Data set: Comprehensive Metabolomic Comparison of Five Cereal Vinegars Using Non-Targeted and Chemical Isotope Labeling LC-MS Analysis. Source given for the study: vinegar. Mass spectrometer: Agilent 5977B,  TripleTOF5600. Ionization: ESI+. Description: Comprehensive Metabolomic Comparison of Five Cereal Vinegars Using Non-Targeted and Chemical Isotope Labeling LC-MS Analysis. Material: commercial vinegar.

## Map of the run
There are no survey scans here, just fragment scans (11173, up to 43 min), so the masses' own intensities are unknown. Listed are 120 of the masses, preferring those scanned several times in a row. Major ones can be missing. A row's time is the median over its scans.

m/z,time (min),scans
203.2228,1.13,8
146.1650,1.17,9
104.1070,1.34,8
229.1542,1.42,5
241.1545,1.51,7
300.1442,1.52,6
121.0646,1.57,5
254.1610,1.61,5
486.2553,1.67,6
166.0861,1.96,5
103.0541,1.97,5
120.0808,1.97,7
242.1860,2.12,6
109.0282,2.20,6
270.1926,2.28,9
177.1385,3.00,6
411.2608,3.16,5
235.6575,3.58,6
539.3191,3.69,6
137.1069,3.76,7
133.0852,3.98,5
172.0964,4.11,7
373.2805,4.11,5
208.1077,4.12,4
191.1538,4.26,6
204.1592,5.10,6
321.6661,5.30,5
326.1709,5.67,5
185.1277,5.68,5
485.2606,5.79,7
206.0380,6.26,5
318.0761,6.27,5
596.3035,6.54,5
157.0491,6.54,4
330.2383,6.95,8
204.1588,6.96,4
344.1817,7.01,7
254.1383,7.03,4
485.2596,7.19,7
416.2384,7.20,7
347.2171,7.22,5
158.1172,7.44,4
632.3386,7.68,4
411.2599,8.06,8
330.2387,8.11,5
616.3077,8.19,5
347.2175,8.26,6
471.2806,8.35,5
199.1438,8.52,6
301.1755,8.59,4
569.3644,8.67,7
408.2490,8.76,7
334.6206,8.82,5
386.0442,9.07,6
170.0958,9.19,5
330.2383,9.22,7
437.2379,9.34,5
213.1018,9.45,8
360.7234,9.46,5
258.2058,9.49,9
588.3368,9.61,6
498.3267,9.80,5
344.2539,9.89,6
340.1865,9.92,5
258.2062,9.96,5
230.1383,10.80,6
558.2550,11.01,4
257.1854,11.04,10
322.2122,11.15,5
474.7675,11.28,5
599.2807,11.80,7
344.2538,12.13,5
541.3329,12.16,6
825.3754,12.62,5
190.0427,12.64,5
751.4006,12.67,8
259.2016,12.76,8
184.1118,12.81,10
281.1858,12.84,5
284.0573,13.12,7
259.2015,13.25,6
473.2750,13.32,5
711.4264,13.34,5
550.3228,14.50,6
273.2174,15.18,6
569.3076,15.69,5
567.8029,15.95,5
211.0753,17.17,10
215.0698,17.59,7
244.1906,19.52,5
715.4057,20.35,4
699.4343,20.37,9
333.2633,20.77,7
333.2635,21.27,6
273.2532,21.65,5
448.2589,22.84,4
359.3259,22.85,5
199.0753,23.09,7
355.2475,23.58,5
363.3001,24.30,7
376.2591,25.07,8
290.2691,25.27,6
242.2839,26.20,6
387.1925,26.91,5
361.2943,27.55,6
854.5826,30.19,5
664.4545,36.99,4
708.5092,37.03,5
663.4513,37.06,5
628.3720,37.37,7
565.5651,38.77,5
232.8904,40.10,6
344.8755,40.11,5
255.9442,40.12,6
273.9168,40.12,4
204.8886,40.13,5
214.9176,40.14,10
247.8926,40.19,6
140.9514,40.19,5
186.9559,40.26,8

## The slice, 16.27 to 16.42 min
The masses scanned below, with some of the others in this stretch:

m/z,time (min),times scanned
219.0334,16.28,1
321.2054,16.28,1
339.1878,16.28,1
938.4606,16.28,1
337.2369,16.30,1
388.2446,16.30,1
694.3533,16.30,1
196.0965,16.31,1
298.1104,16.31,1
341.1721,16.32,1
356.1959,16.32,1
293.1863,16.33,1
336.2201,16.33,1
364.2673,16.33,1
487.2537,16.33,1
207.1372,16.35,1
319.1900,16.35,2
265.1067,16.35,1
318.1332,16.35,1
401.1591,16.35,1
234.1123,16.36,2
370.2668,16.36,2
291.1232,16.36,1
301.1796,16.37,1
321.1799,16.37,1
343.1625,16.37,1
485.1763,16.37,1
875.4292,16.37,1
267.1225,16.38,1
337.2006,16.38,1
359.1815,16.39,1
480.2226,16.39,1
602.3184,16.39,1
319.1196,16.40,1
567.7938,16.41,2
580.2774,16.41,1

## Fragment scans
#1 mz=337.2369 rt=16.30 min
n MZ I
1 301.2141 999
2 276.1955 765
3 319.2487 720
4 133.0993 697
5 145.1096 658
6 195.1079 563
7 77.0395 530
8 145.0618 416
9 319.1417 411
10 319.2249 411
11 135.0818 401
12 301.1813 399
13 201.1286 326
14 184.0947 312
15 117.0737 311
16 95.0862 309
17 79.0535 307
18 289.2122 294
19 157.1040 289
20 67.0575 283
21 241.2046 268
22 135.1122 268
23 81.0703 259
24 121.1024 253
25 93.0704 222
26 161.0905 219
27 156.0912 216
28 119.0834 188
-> Composition C20H33O4+; not identified further. Much of the strong signal is not assigned to this ion.

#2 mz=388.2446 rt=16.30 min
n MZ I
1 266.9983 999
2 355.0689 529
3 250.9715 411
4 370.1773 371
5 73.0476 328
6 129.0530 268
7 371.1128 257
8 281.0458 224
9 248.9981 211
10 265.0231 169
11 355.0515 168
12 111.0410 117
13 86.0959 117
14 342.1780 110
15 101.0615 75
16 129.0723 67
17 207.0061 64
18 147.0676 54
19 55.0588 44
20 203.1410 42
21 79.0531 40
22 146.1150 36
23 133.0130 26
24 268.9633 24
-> Likely siloxane background ion. Estimated probability 0.95.

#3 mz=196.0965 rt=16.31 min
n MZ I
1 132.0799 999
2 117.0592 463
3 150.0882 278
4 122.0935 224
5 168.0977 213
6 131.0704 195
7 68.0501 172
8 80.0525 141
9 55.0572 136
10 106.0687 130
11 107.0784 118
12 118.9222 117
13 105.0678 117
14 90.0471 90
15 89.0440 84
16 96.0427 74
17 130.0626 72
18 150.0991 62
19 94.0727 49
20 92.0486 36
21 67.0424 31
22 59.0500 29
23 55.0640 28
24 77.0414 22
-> Tentative composition C10H14NO3+. This spectrum alone may not be enough to confirm it.

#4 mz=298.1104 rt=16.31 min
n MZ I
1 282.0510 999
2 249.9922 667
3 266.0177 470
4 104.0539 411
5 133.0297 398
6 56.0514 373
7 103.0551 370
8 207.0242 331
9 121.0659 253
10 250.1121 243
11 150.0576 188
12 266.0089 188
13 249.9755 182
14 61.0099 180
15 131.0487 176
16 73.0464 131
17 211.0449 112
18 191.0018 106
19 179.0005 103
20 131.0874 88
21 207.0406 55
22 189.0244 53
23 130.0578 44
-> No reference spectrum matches. Formula: undetermined. By mass alone: 121.0659 C8H9O+, 103.0551 C8H7+.

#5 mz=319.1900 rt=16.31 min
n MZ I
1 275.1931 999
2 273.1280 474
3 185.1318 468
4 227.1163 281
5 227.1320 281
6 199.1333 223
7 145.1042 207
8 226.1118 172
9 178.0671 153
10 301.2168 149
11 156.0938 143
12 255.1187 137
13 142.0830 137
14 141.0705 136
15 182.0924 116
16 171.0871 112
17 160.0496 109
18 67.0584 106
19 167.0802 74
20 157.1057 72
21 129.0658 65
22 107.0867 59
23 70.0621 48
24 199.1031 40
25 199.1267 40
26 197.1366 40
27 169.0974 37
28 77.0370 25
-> Tentative composition C19H27O4+. This ion alone may not settle the call. Much of the strong signal is not assigned to this ion.

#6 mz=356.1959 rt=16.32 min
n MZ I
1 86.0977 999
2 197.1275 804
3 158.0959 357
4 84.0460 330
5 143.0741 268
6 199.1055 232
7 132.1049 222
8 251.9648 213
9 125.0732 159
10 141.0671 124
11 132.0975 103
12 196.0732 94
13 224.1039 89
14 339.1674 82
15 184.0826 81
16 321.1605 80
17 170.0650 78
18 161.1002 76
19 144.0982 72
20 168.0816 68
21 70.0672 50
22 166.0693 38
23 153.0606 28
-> Tentative composition C20H26N3O3+. Estimated probability 0.54.
Assigned peaks: 86.0977: C5H12N+; 141.0671: C6H9N2O2+; 143.0741: C10H9N+•; 158.0959: C11H12N+; 168.0816: C12H10N+; 196.0732: C8H10N3O3+; 197.1275: C10H17N2O2+; 224.1039: C10H14N3O3+; 321.1605: C20H21N2O2+

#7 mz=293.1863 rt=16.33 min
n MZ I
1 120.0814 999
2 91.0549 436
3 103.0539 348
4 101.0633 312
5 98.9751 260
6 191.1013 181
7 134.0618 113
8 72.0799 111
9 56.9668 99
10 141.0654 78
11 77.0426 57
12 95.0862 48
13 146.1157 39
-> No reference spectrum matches. Formula candidates: C16H25N2O3+ 0.29. By mass alone: 120.0814 C8H10N+, 103.0539 C8H7+, 91.0549 C7H7+, 72.0799 C4H10N+. Commonly read as 120.0814 (phenylalanine immonium), 91.0549 (benzyl or tropylium), though other structures fit.

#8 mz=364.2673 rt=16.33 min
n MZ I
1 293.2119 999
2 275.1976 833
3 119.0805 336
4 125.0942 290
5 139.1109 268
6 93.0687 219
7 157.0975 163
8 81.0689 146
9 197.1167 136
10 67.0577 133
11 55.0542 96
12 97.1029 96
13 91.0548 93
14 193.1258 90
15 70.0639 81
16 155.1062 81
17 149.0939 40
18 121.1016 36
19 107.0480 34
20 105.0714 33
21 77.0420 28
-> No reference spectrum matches. Formula: undetermined. By mass alone: 119.0805 C4H11N2O2+, 91.0548 C7H7+, 55.0542 C4H7+.

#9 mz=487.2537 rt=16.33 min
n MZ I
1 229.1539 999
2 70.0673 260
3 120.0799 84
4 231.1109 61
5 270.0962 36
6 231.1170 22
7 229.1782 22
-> Likely formula C25H34N4O6 ([M+H]+, ion C25H35N4O6+). Estimated probability 0.93.
Chance of each structure for C25H34N4O6 [M+H]+: 7% CCC(C)C(NC(=O)C1CCCN1C(=O)C(Cc1ccccc1)NC(=O)C1CCC(=O)N1)C(=O)O (in silico); 6% CC(C)CC(NC(=O)C1CCCN1C(=O)C(Cc1ccccc1)NC(=O)C1CCC(=O)N1)C(=O)O (in silico); 87% not listed
Assigned peaks: 120.0799: C8H10N+; 229.1539: C11H21N2O3+

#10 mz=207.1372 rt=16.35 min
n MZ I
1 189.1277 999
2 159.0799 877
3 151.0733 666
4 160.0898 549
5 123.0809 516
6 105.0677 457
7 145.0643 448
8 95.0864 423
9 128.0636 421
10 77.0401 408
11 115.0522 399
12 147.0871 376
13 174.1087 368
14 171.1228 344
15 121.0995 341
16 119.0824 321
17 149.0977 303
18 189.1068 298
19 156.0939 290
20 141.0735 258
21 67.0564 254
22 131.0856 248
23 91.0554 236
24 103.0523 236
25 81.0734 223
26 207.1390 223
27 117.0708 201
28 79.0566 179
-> Composition C13H19O2+; not identified further.

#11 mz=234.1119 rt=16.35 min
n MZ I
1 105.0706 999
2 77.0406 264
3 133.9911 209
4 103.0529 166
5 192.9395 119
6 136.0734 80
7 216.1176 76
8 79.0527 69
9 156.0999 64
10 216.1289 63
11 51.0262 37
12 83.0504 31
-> Tentative composition C13H16NO3+. This spectrum alone may not be enough to confirm it. Estimated probability 0.78.
Assigned peaks: 105.0706: C8H9+

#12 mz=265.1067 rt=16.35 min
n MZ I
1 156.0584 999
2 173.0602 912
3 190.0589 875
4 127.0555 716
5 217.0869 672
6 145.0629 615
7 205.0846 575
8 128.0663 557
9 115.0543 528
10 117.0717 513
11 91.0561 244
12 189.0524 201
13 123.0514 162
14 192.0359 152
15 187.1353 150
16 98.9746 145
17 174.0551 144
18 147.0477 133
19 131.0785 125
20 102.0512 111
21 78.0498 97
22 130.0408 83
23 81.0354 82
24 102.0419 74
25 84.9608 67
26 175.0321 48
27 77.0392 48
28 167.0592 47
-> Composition C14H17O5+; not identified further.

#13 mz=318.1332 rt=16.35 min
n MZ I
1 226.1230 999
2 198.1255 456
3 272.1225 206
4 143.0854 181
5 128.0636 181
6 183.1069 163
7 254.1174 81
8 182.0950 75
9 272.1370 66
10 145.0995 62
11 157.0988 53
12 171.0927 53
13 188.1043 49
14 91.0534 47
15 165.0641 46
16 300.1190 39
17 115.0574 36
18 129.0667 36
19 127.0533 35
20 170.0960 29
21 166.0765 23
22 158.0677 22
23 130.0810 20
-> Likely formula C17H19NO5 ([M+H]+, ion C17H20NO5+). Estimated probability 0.85.
Assigned peaks: 91.0534: C7H7+; 143.0854: C11H11+; 226.1230: C15H16NO+; 254.1174: C16H16NO2+

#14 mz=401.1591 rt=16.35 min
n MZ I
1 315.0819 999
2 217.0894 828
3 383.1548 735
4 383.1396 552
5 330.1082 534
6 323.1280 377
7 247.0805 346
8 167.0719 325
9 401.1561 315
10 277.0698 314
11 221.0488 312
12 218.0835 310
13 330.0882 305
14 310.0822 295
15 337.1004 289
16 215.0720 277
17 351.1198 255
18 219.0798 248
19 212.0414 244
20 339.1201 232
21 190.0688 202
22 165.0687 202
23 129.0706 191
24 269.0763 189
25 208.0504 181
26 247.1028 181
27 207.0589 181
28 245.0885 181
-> Tentative composition C22H25O7+. Much of the strong signal is not assigned to this ion.

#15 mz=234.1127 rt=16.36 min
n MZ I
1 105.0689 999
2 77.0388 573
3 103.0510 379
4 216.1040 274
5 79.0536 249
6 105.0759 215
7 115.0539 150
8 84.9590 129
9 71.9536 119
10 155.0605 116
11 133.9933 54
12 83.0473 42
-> Tentative composition C13H16NO3+. This spectrum alone may not be enough to confirm it. Estimated probability 0.73.
Assigned peaks: 77.0388: C6H5+; 79.0536: C6H7+; 105.0689: C8H9+; 115.0539: C9H7+

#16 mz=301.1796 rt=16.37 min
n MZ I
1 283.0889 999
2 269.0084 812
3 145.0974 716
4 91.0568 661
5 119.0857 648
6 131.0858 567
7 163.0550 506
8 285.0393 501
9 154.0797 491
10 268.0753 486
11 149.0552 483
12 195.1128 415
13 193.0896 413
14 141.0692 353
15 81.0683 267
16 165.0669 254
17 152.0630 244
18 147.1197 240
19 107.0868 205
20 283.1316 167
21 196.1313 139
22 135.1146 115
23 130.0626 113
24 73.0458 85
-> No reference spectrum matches. Formula: undetermined. By mass alone: 131.0858 C10H11+, 119.0857 C9H11+, 107.0868 C8H11+.

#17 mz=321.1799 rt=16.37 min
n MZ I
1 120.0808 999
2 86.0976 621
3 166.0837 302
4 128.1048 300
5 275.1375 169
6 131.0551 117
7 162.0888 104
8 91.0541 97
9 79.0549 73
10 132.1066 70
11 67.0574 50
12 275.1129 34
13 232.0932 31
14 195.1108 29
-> Likely formula C17H24N2O4 ([M+H]+, ion C17H25N2O4+). Estimated probability 0.96. Likely class: Carboxylic acids and derivatives.
Chance of each structure for C17H24N2O4 [M+H]+: 45% CC(=O)NC(Cc1ccccc1)C(=O)NC(CC(C)C)C(=O)O; 9% CC(=O)NC(CC(C)C)C(=O)NC(Cc1ccccc1)C(=O)O; 46% not listed
Assigned peaks: 79.0549: C6H7+; 86.0976: C5H12N+; 91.0541: C7H7+; 120.0808: C8H10N+; 275.1375: C15H19N2O3+

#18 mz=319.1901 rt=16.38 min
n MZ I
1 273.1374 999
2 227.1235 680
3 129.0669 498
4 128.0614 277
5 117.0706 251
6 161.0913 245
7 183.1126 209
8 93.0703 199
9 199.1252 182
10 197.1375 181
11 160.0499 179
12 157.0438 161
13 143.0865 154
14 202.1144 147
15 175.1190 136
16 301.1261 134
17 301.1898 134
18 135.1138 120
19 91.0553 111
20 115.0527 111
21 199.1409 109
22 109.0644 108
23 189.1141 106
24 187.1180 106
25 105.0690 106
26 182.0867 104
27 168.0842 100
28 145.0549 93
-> Tentative composition C19H27O4+. This ion alone may not settle the call. Much of the strong signal is not assigned to this ion.

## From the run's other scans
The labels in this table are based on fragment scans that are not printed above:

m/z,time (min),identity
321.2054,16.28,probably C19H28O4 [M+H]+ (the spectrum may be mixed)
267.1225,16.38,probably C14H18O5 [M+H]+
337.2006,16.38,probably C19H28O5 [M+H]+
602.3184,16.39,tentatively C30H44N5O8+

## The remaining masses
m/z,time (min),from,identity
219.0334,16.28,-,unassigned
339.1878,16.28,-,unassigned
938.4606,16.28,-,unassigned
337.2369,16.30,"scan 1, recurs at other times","probably C20H33O4+ (the spectrum may be mixed) (perhaps background, or a peak's tail)"
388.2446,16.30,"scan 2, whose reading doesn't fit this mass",unassigned
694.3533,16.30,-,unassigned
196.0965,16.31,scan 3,tentatively C10H14NO3+
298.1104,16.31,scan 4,unassigned
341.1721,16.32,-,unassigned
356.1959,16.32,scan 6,tentatively C20H26N3O3+
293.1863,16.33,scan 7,unassigned
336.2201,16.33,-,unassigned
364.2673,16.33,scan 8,unassigned
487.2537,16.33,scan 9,probably C25H34N4O6 [M+H]+
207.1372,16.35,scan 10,probably C13H19O2+
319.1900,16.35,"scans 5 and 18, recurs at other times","tentatively C19H27O4+ (the spectrum may be mixed) (perhaps background, or a peak's tail)"
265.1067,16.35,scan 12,probably C14H17O5+
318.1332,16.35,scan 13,probably C17H19NO5 [M+H]+
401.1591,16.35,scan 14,tentatively C22H25O7+ (the spectrum may be mixed)
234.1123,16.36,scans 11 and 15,tentatively C13H16NO3+
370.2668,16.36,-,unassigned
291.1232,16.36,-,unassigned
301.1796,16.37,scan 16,unassigned
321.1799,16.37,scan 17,probably C17H24N2O4 [M+H]+
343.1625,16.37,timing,probably [M+Na]+ of the molecule that gives 321.1799 (C17H24N2O4)
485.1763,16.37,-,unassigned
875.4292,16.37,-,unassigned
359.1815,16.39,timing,probably [M+Na]+ of the molecule that gives 337.2006 (C19H28O5)
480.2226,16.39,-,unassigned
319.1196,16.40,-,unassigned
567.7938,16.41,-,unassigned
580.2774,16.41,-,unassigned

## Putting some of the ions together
- At 16.37 min, 2 masses probably come from one molecule, C17H24N2O4: 321.1799 [M+H]+ and 343.1625 [M+Na]+.
- At 16.38 min, 2 masses probably come from one molecule, C19H28O5: 337.2006 [M+H]+ and 359.1815 [M+Na]+.